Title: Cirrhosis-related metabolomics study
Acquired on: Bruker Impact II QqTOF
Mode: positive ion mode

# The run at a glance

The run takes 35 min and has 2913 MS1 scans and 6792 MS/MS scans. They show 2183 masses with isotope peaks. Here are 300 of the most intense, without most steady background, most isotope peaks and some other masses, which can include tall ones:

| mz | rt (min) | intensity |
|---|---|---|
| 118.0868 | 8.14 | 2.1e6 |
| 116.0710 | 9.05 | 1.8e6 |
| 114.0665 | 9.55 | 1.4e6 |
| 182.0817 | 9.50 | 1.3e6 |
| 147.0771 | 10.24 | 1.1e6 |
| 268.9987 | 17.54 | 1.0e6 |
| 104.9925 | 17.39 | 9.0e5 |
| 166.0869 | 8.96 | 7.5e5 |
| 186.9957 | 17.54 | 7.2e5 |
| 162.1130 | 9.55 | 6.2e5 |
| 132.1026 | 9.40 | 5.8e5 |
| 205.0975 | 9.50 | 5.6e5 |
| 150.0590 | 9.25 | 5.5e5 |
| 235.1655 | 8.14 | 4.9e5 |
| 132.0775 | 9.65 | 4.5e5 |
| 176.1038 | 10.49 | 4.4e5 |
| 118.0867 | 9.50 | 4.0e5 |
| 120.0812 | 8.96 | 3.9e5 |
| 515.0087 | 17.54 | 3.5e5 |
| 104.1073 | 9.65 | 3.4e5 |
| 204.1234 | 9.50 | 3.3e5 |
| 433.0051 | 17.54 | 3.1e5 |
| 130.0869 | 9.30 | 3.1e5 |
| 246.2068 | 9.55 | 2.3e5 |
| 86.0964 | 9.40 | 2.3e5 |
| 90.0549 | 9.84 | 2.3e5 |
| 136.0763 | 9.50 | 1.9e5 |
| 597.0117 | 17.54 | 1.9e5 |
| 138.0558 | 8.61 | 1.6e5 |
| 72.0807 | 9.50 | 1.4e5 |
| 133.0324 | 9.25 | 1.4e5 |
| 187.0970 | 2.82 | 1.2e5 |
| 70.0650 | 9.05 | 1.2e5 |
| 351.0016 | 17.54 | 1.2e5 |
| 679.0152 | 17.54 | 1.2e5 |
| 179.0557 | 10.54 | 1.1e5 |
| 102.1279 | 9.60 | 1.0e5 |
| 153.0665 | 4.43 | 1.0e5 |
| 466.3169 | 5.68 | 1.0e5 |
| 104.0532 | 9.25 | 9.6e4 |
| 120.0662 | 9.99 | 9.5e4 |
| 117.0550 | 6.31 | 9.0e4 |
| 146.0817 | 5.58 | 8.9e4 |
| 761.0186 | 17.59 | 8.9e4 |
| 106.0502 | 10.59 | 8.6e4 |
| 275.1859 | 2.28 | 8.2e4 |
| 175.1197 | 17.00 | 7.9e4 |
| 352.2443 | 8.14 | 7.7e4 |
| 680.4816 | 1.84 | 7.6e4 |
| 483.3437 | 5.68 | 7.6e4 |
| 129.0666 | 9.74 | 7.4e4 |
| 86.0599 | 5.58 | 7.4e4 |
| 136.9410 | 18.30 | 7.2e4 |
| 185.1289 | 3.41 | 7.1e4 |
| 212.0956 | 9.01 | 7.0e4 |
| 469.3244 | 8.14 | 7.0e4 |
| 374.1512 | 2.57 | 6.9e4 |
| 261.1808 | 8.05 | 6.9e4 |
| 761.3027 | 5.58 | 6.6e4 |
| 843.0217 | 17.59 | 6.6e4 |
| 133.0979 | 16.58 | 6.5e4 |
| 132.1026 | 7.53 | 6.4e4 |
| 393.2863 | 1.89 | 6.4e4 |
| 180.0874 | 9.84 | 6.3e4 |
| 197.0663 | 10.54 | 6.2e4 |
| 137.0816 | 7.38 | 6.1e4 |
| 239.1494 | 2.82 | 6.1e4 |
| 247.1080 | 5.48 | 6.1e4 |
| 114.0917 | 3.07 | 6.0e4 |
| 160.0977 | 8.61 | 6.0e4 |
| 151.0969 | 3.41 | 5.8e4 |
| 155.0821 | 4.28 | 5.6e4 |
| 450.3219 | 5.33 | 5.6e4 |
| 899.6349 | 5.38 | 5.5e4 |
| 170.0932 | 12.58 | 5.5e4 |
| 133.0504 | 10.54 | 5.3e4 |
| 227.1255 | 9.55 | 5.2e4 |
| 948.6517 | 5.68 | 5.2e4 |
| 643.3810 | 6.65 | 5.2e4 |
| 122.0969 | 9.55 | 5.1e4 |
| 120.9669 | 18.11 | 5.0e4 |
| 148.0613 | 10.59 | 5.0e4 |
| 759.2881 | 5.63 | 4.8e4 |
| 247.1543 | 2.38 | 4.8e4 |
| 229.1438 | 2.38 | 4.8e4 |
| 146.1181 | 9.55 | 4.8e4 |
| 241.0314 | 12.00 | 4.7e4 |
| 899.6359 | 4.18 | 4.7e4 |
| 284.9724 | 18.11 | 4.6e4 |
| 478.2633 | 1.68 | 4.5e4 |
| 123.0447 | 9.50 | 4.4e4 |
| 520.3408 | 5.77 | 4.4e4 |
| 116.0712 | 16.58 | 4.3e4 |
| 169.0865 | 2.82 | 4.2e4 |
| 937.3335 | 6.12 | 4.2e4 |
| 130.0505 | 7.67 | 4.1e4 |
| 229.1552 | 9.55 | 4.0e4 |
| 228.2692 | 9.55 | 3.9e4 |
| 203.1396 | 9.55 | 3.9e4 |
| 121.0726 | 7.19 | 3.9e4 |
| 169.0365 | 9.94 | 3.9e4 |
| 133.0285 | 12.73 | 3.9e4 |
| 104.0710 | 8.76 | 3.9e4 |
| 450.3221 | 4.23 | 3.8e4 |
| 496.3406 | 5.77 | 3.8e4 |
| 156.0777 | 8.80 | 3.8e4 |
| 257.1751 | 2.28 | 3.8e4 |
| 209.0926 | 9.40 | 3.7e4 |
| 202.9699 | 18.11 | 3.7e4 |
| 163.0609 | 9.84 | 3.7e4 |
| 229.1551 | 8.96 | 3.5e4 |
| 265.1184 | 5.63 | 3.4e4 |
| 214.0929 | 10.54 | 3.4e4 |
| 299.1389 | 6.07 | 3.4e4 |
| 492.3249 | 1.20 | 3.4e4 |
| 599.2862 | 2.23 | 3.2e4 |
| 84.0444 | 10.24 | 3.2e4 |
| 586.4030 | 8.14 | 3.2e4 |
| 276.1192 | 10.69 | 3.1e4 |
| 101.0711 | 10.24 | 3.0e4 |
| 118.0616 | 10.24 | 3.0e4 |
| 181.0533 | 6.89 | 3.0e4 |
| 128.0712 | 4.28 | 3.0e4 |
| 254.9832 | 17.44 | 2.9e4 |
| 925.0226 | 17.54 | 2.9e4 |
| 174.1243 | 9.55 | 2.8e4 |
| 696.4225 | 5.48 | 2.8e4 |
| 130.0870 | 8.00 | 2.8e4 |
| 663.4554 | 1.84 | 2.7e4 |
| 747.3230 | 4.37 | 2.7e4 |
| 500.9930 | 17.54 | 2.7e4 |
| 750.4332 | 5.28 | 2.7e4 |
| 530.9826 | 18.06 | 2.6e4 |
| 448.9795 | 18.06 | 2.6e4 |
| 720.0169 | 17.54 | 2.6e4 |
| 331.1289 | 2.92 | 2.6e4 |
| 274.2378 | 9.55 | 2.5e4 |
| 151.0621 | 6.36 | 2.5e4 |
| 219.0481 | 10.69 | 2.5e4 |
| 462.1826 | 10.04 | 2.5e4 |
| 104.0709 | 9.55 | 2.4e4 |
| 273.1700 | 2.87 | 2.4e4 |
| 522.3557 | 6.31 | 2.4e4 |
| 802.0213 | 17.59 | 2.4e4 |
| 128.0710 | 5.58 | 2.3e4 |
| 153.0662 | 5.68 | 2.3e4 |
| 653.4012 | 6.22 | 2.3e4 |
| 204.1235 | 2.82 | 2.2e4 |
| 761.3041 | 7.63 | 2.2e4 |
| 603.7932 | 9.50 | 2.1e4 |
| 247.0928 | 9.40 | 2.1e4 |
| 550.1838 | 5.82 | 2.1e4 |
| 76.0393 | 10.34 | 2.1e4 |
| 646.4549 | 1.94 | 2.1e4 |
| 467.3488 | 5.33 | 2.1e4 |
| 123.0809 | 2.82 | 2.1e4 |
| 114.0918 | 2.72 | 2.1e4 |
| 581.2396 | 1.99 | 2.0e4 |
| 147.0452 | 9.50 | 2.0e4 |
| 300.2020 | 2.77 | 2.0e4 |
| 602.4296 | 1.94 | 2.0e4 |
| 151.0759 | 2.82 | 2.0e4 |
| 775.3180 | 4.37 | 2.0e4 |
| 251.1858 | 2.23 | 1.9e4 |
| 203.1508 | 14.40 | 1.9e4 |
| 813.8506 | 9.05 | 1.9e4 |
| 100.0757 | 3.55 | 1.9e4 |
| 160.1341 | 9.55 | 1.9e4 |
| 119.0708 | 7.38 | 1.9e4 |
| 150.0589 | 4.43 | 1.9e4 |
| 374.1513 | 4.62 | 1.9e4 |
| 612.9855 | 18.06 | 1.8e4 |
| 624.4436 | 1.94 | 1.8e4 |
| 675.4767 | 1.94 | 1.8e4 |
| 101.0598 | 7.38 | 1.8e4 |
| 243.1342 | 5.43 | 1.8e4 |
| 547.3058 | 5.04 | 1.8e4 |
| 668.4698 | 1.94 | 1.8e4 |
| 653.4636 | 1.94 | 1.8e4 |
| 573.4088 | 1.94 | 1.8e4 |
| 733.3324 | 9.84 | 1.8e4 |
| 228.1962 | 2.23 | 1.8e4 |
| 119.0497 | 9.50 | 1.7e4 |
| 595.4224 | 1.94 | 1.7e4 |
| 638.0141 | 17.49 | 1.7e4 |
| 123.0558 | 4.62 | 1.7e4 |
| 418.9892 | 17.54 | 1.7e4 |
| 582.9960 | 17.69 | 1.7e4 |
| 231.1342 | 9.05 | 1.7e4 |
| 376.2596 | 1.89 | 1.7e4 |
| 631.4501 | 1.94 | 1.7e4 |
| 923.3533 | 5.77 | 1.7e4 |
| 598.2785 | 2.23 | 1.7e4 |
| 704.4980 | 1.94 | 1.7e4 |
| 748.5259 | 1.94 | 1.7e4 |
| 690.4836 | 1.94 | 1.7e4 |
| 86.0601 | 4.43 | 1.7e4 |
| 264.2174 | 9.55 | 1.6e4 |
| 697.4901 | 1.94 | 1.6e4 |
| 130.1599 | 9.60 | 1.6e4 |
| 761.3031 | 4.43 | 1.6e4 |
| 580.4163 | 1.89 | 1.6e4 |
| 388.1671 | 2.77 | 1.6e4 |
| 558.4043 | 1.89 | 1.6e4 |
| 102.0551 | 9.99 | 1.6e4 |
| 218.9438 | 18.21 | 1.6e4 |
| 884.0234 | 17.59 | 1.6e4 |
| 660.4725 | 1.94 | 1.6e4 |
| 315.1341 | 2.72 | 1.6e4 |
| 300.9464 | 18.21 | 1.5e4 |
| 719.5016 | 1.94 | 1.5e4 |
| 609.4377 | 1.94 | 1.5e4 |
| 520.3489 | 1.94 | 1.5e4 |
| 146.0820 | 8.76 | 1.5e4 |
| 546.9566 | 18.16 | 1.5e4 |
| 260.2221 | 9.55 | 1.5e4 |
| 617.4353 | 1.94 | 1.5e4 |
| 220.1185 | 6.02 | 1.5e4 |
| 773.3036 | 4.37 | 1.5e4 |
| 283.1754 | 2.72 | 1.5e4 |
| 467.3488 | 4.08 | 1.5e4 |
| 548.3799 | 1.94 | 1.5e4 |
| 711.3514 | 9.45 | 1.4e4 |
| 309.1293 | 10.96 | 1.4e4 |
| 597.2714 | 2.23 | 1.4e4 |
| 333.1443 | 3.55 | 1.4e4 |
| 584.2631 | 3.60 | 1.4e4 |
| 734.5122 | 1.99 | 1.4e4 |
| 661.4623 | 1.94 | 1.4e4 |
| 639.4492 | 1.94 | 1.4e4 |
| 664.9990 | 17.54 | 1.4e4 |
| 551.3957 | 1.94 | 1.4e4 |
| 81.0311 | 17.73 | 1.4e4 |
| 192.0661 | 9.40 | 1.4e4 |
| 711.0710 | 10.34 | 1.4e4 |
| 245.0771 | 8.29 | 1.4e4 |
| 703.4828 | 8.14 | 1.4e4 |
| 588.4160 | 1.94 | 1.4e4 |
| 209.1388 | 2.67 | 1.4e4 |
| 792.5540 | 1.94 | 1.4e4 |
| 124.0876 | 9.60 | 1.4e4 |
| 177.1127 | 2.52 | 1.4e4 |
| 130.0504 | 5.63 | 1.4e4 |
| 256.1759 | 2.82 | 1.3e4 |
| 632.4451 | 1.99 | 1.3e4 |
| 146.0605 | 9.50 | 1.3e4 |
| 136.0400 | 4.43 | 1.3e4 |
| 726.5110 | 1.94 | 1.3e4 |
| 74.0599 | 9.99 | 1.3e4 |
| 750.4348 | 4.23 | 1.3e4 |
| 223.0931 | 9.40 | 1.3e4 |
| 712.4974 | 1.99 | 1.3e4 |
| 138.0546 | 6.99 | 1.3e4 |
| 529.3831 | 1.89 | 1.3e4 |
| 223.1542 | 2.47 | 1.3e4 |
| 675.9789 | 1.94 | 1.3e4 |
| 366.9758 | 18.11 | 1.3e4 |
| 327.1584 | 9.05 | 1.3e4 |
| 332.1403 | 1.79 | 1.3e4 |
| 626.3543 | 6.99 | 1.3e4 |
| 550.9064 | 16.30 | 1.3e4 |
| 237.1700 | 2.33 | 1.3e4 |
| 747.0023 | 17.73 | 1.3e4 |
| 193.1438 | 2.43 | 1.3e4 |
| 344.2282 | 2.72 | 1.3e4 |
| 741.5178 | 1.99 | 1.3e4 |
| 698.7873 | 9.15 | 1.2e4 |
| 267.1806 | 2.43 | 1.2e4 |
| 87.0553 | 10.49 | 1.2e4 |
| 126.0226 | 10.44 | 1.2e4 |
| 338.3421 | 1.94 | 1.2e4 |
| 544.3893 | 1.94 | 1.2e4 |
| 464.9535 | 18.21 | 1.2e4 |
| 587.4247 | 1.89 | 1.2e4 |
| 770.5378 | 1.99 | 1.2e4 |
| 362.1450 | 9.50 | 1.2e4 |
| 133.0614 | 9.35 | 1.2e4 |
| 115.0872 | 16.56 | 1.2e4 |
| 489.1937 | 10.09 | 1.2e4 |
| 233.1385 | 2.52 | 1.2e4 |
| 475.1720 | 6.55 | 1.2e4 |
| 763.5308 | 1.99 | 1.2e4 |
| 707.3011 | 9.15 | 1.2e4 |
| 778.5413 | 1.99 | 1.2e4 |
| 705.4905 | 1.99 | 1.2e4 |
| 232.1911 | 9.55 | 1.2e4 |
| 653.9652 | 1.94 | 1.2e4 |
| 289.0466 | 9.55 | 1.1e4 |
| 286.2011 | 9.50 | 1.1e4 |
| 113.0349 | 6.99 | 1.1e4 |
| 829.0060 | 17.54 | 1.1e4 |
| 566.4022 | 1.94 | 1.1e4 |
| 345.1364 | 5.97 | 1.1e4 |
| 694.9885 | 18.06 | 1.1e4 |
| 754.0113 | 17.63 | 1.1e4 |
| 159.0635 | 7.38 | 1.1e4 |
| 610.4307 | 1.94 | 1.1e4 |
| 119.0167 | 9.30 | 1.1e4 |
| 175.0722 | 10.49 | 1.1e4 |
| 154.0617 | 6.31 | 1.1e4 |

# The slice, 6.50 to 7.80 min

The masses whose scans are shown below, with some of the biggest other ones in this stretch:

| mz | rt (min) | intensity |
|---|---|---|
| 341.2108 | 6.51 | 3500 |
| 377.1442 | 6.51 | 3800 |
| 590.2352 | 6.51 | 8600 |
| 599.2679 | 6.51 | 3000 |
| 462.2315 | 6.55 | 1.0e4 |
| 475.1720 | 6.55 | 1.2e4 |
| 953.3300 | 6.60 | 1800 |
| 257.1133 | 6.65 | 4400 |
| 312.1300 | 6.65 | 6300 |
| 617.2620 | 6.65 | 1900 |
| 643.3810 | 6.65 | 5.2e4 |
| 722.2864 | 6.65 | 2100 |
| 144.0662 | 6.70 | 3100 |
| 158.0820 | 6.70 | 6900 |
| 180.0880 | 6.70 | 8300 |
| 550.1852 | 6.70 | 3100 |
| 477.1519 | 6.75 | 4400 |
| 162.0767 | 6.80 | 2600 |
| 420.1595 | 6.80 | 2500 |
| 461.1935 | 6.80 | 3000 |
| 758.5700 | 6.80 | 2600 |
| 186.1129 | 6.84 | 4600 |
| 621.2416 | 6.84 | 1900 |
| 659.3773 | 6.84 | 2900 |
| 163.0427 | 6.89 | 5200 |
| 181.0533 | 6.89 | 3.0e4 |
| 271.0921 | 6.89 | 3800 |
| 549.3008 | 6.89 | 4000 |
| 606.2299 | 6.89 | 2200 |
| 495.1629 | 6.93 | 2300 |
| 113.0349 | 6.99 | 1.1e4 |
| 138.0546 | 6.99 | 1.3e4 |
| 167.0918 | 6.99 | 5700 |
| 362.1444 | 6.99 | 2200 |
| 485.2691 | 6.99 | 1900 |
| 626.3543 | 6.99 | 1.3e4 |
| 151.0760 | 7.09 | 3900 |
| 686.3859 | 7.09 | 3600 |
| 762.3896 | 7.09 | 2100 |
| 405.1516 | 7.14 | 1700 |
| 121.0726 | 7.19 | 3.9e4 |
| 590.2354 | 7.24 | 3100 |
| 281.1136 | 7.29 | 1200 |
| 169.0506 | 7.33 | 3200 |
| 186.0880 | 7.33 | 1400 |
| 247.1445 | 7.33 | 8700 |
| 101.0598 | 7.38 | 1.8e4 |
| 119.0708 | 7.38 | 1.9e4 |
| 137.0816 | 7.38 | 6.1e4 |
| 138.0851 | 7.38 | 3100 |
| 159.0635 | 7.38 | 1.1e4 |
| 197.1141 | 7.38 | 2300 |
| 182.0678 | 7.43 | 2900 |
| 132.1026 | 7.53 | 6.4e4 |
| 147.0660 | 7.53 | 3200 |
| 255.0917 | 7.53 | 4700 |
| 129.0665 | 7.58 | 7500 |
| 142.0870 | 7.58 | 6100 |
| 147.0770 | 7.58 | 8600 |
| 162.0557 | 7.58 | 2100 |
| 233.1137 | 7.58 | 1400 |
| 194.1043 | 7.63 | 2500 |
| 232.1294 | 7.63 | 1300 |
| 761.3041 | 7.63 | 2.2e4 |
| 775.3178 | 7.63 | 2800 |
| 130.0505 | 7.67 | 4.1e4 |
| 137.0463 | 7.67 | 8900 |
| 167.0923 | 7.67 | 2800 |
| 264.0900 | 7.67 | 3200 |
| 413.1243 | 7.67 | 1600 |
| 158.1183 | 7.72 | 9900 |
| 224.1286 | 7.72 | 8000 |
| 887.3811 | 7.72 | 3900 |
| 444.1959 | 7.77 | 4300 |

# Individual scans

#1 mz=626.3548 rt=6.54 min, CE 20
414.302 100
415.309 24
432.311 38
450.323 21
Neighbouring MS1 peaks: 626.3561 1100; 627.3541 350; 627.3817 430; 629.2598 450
Ion C32H52NO11+, likely [M+H]+ of C32H51NO11; structure open.
Chance of each structure for C32H51NO11 [M+H]+: CC(CCC(=O)NCC(=O)O)C1CCC2C3CCC4CC(OC5OC(C(=O)O)C(O)C(O)C5O)CCC4(C)C3CC(O)C12C (in silico): 0.17; Glycochenodeoxycholic acid 3-glucuronide, CC(CCC(=O)NCC(=O)O)C1CCC2C3C(O)CC4CC(OC5OC(C(=O)O)C(O)C(O)C5O)CCC4(C)C3CCC12C: 0.15; other: 0.68
Assigned peaks: m/z 414.302 C26H40NO3+; m/z 415.309 C23H43O6+; m/z 432.311 C26H42NO4+; m/z 450.323 C26H44NO5+

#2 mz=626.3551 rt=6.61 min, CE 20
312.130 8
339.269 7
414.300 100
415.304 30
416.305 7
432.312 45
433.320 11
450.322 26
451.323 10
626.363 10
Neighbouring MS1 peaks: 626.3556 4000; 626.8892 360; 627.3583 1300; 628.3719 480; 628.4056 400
Ion C32H52NO11+, likely [M+H]+ of C32H51NO11; structure open.
Chance of each structure for C32H51NO11 [M+H]+: CC(CCC(=O)NCC(=O)O)C1CCC2C3CCC4CC(OC5OC(C(=O)O)C(O)C(O)C5O)CCC4(C)C3CC(O)C12C (in silico): 0.17; Glycochenodeoxycholic acid 3-glucuronide, CC(CCC(=O)NCC(=O)O)C1CCC2C3C(O)CC4CC(OC5OC(C(=O)O)C(O)C(O)C5O)CCC4(C)C3CCC12C: 0.15; other: 0.68
Assigned peaks: m/z 312.130 C11H22NO9+; m/z 339.269 C24H35O+; m/z 414.300 C26H40NO3+; m/z 432.312 C26H42NO4+; m/z 433.320 C23H45O7+; m/z 450.322 C26H44NO5+; m/z 626.363 C32H52NO11+ (precursor)

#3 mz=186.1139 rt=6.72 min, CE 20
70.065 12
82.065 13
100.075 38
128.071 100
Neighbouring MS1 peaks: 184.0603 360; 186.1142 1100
Ion C9H16NO3+, likely [M+H]+ of C9H15NO3; structure open.
Chance of each structure for C9H15NO3 [M+H]+: CC(=O)CCN1CCCC1C(=O)O (in silico): 0.18; other: 0.82
Assigned peaks: m/z 70.065 C4H8N+; m/z 82.065 C5H8N+; m/z 100.075 C5H10NO+ (C4H6O2 lost); m/z 128.071 C6H10NO2+ (C3H6O lost)

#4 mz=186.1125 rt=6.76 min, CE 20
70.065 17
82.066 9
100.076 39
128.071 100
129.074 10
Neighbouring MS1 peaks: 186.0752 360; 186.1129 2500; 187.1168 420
Ion C9H16NO3+, likely [M+H]+ of C9H15NO3; structure open.
Chance of each structure for C9H15NO3 [M+H]+: CC(=O)CCN1CCCC1C(=O)O (in silico): 0.18; other: 0.82
Assigned peaks: m/z 70.065 C4H8N+; m/z 82.066 C5H8N+; m/z 100.076 C5H10NO+ (C4H6O2 lost); m/z 128.071 C6H10NO2+ (C3H6O lost)

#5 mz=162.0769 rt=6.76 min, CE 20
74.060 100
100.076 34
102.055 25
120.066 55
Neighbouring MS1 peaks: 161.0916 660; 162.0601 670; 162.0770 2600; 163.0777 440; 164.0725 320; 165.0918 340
Ion C6H12NO4+, likely [M+H]+ of C6H11NO4; structure open.
Assigned peaks: m/z 74.060 C3H8NO+ (C3H4O3 lost); m/z 100.076 C5H10NO+ (CH2O3 lost); m/z 102.055 C4H8NO2+ (C2H4O2 lost); m/z 120.066 C4H10NO3+ (C2H2O lost)

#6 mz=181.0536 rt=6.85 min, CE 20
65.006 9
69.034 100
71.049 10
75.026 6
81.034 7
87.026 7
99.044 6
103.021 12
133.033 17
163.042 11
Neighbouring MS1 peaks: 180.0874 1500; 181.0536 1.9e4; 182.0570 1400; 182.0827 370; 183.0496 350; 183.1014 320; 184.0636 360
Ion C6H13O4S+, likely [M+H]+ of C6H12O4S; structure open.
Chance of each structure for C6H12O4S [M+H]+: C[S+]([O-])C=CC(O)C(O)CO (in silico): 0.07; 5-(hydroxymethyl)-3-methylsulfanyloxolane-2,4-diol, CSC1C(O)OC(CO)C1O: 0.04; 2-(hydroxymethyl)-4-methylsulfanyloxolane-3,4-diol, CSC1(O)COC(CO)C1O: 0.03; other: 0.86
Assigned peaks: m/z 65.006 CH5OS+; m/z 69.034 C4H5O+; m/z 71.049 C4H7O+; m/z 75.026 C3H7S+; m/z 81.034 C5H5O+; m/z 87.026 C4H7S+ (C2H6O4 lost); m/z 99.044 C5H7O2+; m/z 103.021 C4H7OS+ (C2H6O3 lost); m/z 133.033 C5H9O2S+ (CH4O2 lost); m/z 163.042 C6H11O3S+ (H2O lost)

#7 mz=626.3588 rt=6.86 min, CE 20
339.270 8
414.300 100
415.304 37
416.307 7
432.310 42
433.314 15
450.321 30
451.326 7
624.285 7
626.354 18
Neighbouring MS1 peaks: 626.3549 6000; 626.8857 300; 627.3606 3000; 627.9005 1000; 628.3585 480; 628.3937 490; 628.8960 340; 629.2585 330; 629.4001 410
Ion C32H52NO11+, likely [M+H]+ of C32H51NO11; structure open.
Chance of each structure for C32H51NO11 [M+H]+: CC(CCC(=O)NCC(=O)O)C1CCC2C3CCC4CC(OC5OC(C(=O)O)C(O)C(O)C5O)CCC4(C)C3CC(O)C12C (in silico): 0.17; Glycochenodeoxycholic acid 3-glucuronide, CC(CCC(=O)NCC(=O)O)C1CCC2C3C(O)CC4CC(OC5OC(C(=O)O)C(O)C(O)C5O)CCC4(C)C3CCC12C: 0.15; other: 0.68
Assigned peaks: m/z 339.270 C24H35O+; m/z 414.300 C26H40NO3+; m/z 432.310 C26H42NO4+; m/z 450.321 C26H44NO5+; m/z 626.354 C32H52NO11+ (precursor)

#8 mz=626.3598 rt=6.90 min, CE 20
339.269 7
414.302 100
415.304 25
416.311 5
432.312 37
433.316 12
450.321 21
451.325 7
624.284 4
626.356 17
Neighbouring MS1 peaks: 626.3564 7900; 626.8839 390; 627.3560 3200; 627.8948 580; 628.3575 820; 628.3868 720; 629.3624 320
Ion C32H52NO11+, likely [M+H]+ of C32H51NO11; structure open.
Chance of each structure for C32H51NO11 [M+H]+: CC(CCC(=O)NCC(=O)O)C1CCC2C3CCC4CC(OC5OC(C(=O)O)C(O)C(O)C5O)CCC4(C)C3CC(O)C12C (in silico): 0.17; Glycochenodeoxycholic acid 3-glucuronide, CC(CCC(=O)NCC(=O)O)C1CCC2C3C(O)CC4CC(OC5OC(C(=O)O)C(O)C(O)C5O)CCC4(C)C3CCC12C: 0.15; other: 0.68
Assigned peaks: m/z 339.269 C24H35O+; m/z 414.302 C26H40NO3+; m/z 432.312 C26H42NO4+; m/z 450.321 C26H44NO5+; m/z 626.356 C32H52NO11+ (precursor)

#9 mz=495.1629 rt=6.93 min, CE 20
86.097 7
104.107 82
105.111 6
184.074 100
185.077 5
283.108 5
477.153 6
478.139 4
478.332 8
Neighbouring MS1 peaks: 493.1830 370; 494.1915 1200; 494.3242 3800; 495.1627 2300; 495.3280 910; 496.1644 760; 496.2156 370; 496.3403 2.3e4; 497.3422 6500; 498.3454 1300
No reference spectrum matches. Candidate ion formulas, none certain: C22H27N2O11+ 0.56. If right, neutral C22H26N2O11, [M+H]+. Assuming C22H27N2O11+: fragments: 478.139 C22H24NO11+, 477.153 C22H25N2O10+, 283.108 C16H15N2O3+, 104.107 C5H14NO+, 86.097 C5H12N+.

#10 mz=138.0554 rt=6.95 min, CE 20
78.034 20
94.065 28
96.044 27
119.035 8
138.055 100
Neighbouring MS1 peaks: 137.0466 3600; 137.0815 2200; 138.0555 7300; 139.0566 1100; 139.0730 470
Composition C7H8NO2+; not identified further. Likely class: Pyridines and derivatives.
Assigned peaks: m/z 78.034 C5H4N+ (C2H4O2 lost); m/z 94.065 C6H8N+ (CO2 lost); m/z 96.044 C5H6NO+ (C2H2O lost); m/z 138.055 C7H8NO2+ (precursor)

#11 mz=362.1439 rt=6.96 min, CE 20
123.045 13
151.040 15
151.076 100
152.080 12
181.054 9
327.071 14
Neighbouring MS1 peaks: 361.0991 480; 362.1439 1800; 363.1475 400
Ion C15H24NO9+, likely [M+NH4]+ of C15H20O9; structure open.
Assigned peaks: m/z 123.045 C7H7O2+; m/z 151.040 C8H7O3+; m/z 151.076 C9H11O2+

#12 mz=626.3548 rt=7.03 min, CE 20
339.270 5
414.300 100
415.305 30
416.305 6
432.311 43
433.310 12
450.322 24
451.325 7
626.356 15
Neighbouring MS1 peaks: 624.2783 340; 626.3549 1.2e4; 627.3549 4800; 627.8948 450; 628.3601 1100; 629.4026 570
Ion C32H52NO11+, likely [M+H]+ of C32H51NO11; structure open. Likely class: Steroids and steroid derivatives.
Chance of each structure for C32H51NO11 [M+H]+: CC(CCC(=O)NCC(=O)O)C1CCC2C3CCC4CC(OC5OC(C(=O)O)C(O)C(O)C5O)CCC4(C)C3CC(O)C12C (in silico): 0.17; Glycochenodeoxycholic acid 3-glucuronide, CC(CCC(=O)NCC(=O)O)C1CCC2C3C(O)CC4CC(OC5OC(C(=O)O)C(O)C(O)C5O)CCC4(C)C3CCC12C: 0.15; other: 0.68
Assigned peaks: m/z 339.270 C24H35O+; m/z 414.300 C26H40NO3+; m/z 432.311 C26H42NO4+; m/z 433.310 C30H41O2+; m/z 450.322 C26H44NO5+; m/z 626.356 C32H52NO11+ (precursor)

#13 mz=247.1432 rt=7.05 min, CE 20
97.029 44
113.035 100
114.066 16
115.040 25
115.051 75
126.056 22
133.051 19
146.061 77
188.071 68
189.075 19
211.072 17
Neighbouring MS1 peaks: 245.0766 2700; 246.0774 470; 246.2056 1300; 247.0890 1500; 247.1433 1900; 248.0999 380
Composition C14H19N2O2+; not identified further.
Assigned peaks: m/z 97.029 C5H5O2+; m/z 113.035 C4H5N2O2+; m/z 115.051 C4H7N2O2+; m/z 126.056 C6H8NO2+; m/z 146.061 C9H8NO+; m/z 188.071 C11H10NO2+ (C3H9N lost)

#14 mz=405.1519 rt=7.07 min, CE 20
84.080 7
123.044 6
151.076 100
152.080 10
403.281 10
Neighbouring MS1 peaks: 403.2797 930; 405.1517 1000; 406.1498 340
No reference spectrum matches. Candidate ion formulas, none certain: C16H25N2O10+ 0.15. Low-mass fragments fit 84.080 C5H10N+.

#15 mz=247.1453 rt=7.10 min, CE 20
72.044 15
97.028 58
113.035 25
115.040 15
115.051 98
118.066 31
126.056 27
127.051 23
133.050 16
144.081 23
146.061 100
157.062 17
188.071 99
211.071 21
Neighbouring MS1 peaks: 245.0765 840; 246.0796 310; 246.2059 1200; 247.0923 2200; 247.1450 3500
Composition C14H19N2O2+; not identified further.
Assigned peaks: m/z 72.044 C3H6NO+; m/z 97.028 C5H5O2+; m/z 113.035 C4H5N2O2+; m/z 115.051 C4H7N2O2+; m/z 118.066 C8H8N+; m/z 126.056 C6H8NO2+; m/z 127.051 C5H7N2O2+; m/z 144.081 C10H10N+; m/z 146.061 C9H8NO+; m/z 188.071 C11H10NO2+ (C3H9N lost)

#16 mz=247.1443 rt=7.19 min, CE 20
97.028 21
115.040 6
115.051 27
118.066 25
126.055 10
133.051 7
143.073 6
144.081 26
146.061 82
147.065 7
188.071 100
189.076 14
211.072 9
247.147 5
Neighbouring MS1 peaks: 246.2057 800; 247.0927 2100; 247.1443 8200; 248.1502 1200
Composition C14H19N2O2+; not identified further.
Assigned peaks: m/z 97.028 C5H5O2+; m/z 115.051 C4H7N2O2+; m/z 118.066 C8H8N+; m/z 126.055 C6H8NO2+; m/z 144.081 C10H10N+; m/z 146.061 C9H8NO+; m/z 188.071 C11H10NO2+ (C3H9N lost); m/z 247.147 C14H19N2O2+ (precursor)

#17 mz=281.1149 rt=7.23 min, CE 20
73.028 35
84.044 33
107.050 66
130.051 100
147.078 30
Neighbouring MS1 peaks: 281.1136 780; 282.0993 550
Ion C13H17N2O5+, likely [M+H]+ of C13H16N2O5; structure open.
Chance of each structure for C13H16N2O5 [M+H]+: NC(=O)CCC(NC(=O)Cc1ccc(O)cc1)C(=O)O (in silico): 0.21; 3-hydroxyphenylacetoylglutamine, NC(=O)CCC(NC(=O)Cc1cccc(O)c1)C(=O)O: 0.08; other: 0.71
Assigned peaks: m/z 73.028 C3H5O2+; m/z 84.044 C4H6NO+; m/z 107.050 C7H7O+; m/z 130.051 C5H8NO3+; m/z 147.078 C5H11N2O3+

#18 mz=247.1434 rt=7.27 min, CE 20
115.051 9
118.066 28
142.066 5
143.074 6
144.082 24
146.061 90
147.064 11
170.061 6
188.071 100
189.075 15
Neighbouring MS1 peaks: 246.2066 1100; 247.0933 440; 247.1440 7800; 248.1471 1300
Composition C14H19N2O2+; not identified further.
Assigned peaks: m/z 115.051 C4H7N2O2+; m/z 118.066 C8H8N+; m/z 142.066 C10H8N+; m/z 144.082 C10H10N+; m/z 146.061 C9H8NO+; m/z 170.061 C11H8NO+; m/z 188.071 C11H10NO2+ (C3H9N lost)

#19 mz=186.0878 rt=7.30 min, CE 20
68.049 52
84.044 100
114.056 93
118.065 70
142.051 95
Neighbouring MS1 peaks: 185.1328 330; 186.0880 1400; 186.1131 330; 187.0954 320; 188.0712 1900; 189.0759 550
Ion C7H12N3O3+, likely [M+H]+ of C7H11N3O3; structure open.
Assigned peaks: m/z 68.049 C4H6N+; m/z 84.044 C4H6NO+; m/z 114.056 C5H8NO2+ (C2H4N2O lost); m/z 142.051 C6H8NO3+ (CH4N2 lost)

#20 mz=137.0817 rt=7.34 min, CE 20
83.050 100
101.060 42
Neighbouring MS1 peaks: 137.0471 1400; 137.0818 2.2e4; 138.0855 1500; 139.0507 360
Ion C5H13O4+, likely [M+H]+ of C5H12O4; structure open. Likely class: Organooxygen compounds. A better scan would help confirm this.
Assigned peaks: m/z 83.050 C5H7O+ (3 H2O lost); m/z 101.060 C5H9O2+ (2 H2O lost)

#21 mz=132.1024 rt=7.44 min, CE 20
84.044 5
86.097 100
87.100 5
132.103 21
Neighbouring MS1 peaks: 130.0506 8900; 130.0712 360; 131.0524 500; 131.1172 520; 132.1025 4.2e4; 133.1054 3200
Ion C6H14NO2+, likely [M+H]+ of C6H13NO2; structure open.
Chance of each structure for C6H13NO2 [M+H]+: Leucine, CC(C)CC(N)C(=O)O: 0.28; Isoleucine, CCC(C)C(N)C(=O)O: 0.03; other: 0.69
Assigned peaks: m/z 84.044 C4H6NO+; m/z 86.097 C5H12N+ (CH2O2 lost); m/z 132.103 C6H14NO2+ (precursor)

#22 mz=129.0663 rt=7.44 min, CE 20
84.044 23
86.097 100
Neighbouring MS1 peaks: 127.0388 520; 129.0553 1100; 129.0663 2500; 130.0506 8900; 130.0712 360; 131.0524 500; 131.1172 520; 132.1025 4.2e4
Composition C5H9N2O2+; not identified further. This ion alone may not settle the call. Much of the strong signal is not assigned to this ion.

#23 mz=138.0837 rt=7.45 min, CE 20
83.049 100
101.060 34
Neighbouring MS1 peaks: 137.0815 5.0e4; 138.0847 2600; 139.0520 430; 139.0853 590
Best ion formula, uncertain: C5H13O4+. The selected precursor is its M+1 isotope peak.

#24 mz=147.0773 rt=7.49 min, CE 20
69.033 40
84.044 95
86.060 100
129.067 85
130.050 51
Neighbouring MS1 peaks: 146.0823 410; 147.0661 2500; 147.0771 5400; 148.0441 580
Ion C5H11N2O3+, likely [M+H]+ of C5H10N2O3; structure open.
Chance of each structure for C5H10N2O3 [M+H]+: beta-Ureidoisobutyric acid, CC(CNC(N)=O)C(=O)O: 0.30; other: 0.70
Assigned peaks: m/z 69.033 C4H5O+ (CH6N2O2 lost); m/z 84.044 C4H6NO+ (CH5NO2 lost); m/z 86.060 C4H8NO+ (CH3NO2 lost); m/z 129.067 C5H9N2O2+ (H2O lost); m/z 130.050 C5H8NO3+ (NH3 lost)

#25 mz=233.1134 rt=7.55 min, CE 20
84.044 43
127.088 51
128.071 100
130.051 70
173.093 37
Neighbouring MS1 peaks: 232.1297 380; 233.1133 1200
Ion C9H17N2O5+, likely [M+H]+ of C9H16N2O5; structure open.
Chance of each structure for C9H16N2O5 [M+H]+: 2-acetamido-5-(2-hydroxyethylamino)-5-oxopentanoic acid, CC(=O)NC(CCC(=O)NCCO)C(=O)O (in silico): 0.09; N-acetyl-LL-2,6-diaminopimelic acid, CC(=O)NC(CCCC(N)C(=O)O)C(=O)O: 0.06; other: 0.85
Assigned peaks: m/z 84.044 C4H6NO+; m/z 127.088 C6H11N2O+; m/z 128.071 C6H10NO2+; m/z 130.051 C5H8NO3+; m/z 173.093 C7H13N2O3+ (C2H4O2 lost)

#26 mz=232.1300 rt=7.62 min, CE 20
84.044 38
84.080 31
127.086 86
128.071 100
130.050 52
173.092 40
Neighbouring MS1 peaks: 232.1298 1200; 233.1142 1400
Tentatively N-acetylhomocitrulline, CC(=O)NC(CCCCNC(N)=O)C(=O)O (C9H17N3O4, [M+H]+).
Chance of each structure for C9H17N3O4 [M+H]+: N-acetylhomocitrulline, CC(=O)NC(CCCCNC(N)=O)C(=O)O: 0.63; other: 0.37
Assigned peaks: m/z 84.044 C4H6NO+; m/z 84.080 C5H10N+; m/z 127.086 C6H11N2O+; m/z 128.071 C6H10NO2+; m/z 130.050 C5H8NO3+; m/z 173.092 C7H13N2O3+ (C2H5NO lost)

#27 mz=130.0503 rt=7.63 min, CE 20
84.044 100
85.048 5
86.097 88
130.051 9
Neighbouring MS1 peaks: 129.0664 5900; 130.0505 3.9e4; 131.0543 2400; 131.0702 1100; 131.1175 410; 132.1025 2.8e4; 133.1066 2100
Comes out with scan 24, and the two masses fit one molecule, C5H10N2O3, as [M+H]+ there and [M+H-NH3]+ here. So this ion is probably C5H8NO3+.
Assigned peaks: m/z 84.044 C4H6NO+ (CH2O2 lost); m/z 130.051 C5H8NO3+ (precursor)

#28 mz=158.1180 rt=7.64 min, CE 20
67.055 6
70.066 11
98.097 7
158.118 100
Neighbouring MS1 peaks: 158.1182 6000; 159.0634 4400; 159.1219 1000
Ion C8H16NO2+, likely [M+H]+ of C8H15NO2; structure open.
Chance of each structure for C8H15NO2 [M+H]+: (1-methylpiperidin-4-yl) acetate, CC(=O)OC1CCN(C)CC1: 0.09; (1-methylpiperidin-3-yl) acetate, CC(=O)OC1CCCN(C)C1: 0.06; CC=C(C)CC(N)C(=O)OC (in silico): 0.05; other: 0.80
Assigned peaks: m/z 67.055 C5H7+ (C3H9NO2 lost); m/z 70.066 C4H8N+ (C4H8O2 lost); m/z 98.097 C6H12N+ (C2H4O2 lost); m/z 158.118 C8H16NO2+ (precursor)

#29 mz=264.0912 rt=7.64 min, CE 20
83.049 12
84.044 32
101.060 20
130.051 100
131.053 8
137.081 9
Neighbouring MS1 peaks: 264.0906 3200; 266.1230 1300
Ion C10H18NO5S+, likely [M+H]+ of C10H17NO5S; structure open.
Assigned peaks: m/z 83.049 C5H7O+; m/z 84.044 C4H6NO+; m/z 101.060 C5H9O2+; m/z 130.051 C5H8NO3+; m/z 137.081 C5H13O4+

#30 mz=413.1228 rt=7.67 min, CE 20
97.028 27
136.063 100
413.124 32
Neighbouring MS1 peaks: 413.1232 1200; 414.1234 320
Ion C15H21N6O6S+, likely [M+H]+ of C15H20N6O6S; structure open.
Chance of each structure for C15H20N6O6S [M+H]+: CC(=O)NC(CSCC1OC(n2cnc3c(N)ncnc32)C(O)C1O)C(=O)O (in silico): 0.21; other: 0.79
Assigned peaks: m/z 97.028 C5H5O2+; m/z 136.063 C5H6N5+; m/z 413.124 C15H21N6O6S+ (precursor)

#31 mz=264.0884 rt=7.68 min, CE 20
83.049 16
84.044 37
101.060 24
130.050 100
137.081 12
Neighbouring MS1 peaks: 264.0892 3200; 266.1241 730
Ion C10H18NO5S+, likely [M+H]+ of C10H17NO5S; structure open. Likely class: Carboxylic acids and derivatives.
Assigned peaks: m/z 83.049 C5H7O+; m/z 84.044 C4H6NO+; m/z 101.060 C5H9O2+; m/z 130.050 C5H8NO3+; m/z 137.081 C5H13O4+

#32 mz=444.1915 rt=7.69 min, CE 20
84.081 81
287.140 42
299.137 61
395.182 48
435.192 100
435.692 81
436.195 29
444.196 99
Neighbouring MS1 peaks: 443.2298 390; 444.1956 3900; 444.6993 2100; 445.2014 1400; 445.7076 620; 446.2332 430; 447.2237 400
Reads as multiply charged ion. This ion alone may not settle the call.

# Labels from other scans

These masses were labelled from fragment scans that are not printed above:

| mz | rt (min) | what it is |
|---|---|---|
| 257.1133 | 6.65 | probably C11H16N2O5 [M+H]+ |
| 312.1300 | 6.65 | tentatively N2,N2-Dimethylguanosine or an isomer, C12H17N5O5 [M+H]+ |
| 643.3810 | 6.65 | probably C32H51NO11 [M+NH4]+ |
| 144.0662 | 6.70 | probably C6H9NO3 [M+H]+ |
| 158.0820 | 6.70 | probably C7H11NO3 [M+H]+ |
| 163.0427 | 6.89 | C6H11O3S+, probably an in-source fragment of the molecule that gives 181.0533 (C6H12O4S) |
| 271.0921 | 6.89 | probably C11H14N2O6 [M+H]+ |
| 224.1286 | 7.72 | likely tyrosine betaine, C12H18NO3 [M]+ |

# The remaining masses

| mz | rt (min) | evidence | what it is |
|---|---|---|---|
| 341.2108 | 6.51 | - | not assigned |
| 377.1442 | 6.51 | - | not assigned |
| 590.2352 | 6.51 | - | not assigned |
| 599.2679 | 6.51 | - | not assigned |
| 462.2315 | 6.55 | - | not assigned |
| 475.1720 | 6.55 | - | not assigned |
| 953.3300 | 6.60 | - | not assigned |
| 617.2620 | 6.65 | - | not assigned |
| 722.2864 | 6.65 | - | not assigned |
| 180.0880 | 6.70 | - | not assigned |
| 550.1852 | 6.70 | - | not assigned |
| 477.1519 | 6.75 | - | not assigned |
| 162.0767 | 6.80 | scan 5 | probably C6H11NO4 [M+H]+ |
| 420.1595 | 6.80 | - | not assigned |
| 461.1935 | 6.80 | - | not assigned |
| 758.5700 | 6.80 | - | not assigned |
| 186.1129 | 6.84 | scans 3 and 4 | probably C9H15NO3 [M+H]+ |
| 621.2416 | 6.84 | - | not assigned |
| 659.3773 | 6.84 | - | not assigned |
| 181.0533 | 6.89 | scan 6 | probably C6H12O4S [M+H]+ |
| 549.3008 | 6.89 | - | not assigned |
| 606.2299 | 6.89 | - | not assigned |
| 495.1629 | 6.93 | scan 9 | not assigned |
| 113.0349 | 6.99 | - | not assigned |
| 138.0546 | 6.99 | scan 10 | C7H8NO2+ |
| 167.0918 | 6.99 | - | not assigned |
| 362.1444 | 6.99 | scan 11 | probably C15H20O9 [M+NH4]+ |
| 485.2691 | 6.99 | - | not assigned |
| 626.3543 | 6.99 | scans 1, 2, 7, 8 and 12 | probably C32H51NO11 [M+H]+ |
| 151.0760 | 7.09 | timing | probably an in-source fragment of the molecule that gives 362.1444 (C15H20O9) |
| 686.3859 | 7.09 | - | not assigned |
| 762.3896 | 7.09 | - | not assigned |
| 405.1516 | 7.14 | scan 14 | not assigned |
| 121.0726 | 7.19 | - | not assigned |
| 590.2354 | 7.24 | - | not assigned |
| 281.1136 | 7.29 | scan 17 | probably C13H16N2O5 [M+H]+ |
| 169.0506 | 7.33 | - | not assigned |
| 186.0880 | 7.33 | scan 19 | probably C7H11N3O3 [M+H]+ |
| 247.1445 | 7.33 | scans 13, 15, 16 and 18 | C14H19N2O2+ |
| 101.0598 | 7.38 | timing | probably [M+H-2H2O]+ of the molecule that gives 137.0816 (C5H12O4) |
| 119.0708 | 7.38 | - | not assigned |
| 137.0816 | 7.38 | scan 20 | probably C5H12O4 [M+H]+ |
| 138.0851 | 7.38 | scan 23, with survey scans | probably an isotope peak of 137.0816 |
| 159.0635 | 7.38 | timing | probably [M+Na]+ of the molecule that gives 137.0816 (C5H12O4) |
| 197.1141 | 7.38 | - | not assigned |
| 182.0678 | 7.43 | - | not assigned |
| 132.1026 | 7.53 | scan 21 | probably C6H13NO2 [M+H]+ |
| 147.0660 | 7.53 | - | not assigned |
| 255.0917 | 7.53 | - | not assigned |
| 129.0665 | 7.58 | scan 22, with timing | probably [M+H-H2O]+ of the molecule that gives 147.0770 (C5H10N2O3) |
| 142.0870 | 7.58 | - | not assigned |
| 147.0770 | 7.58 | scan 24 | probably C5H10N2O3 [M+H]+ |
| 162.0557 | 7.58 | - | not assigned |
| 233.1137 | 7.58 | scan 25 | probably C9H16N2O5 [M+H]+ |
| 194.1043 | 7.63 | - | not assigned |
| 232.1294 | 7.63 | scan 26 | tentatively N-acetylhomocitrulline, C9H17N3O4 [M+H]+ |
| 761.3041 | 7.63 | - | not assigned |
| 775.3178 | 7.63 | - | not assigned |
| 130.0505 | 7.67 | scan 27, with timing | probably [M+H-NH3]+ of the molecule that gives 147.0770 (C5H10N2O3) |
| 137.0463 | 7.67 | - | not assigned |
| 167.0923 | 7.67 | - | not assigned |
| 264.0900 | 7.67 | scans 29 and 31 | probably C10H17NO5S [M+H]+ |
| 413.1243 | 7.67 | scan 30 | probably C15H20N6O6S [M+H]+ |
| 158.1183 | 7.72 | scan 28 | probably C8H15NO2 [M+H]+ |
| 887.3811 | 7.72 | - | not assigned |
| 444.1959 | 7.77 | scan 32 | probably a multiply charged ion |

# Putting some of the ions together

- At 6.89 min, 2 masses probably come from one molecule, C6H12O4S: 181.0533 [M+H]+ and 163.0427 fragment.
- At 6.99 min, 2 masses probably come from one molecule, C15H20O9: 362.1444 [M+NH4]+ and 151.0760 fragment.
- At 7.38 min, 3 masses probably come from one molecule, C5H12O4: 137.0816 [M+H]+, 159.0635 [M+Na]+ and 101.0598 [M+H-2H2O]+.
- At 7.58 min, 3 masses probably come from one molecule, C5H10N2O3: 147.0770 [M+H]+, 129.0665 [M+H-H2O]+ and 130.0505 [M+H-NH3]+.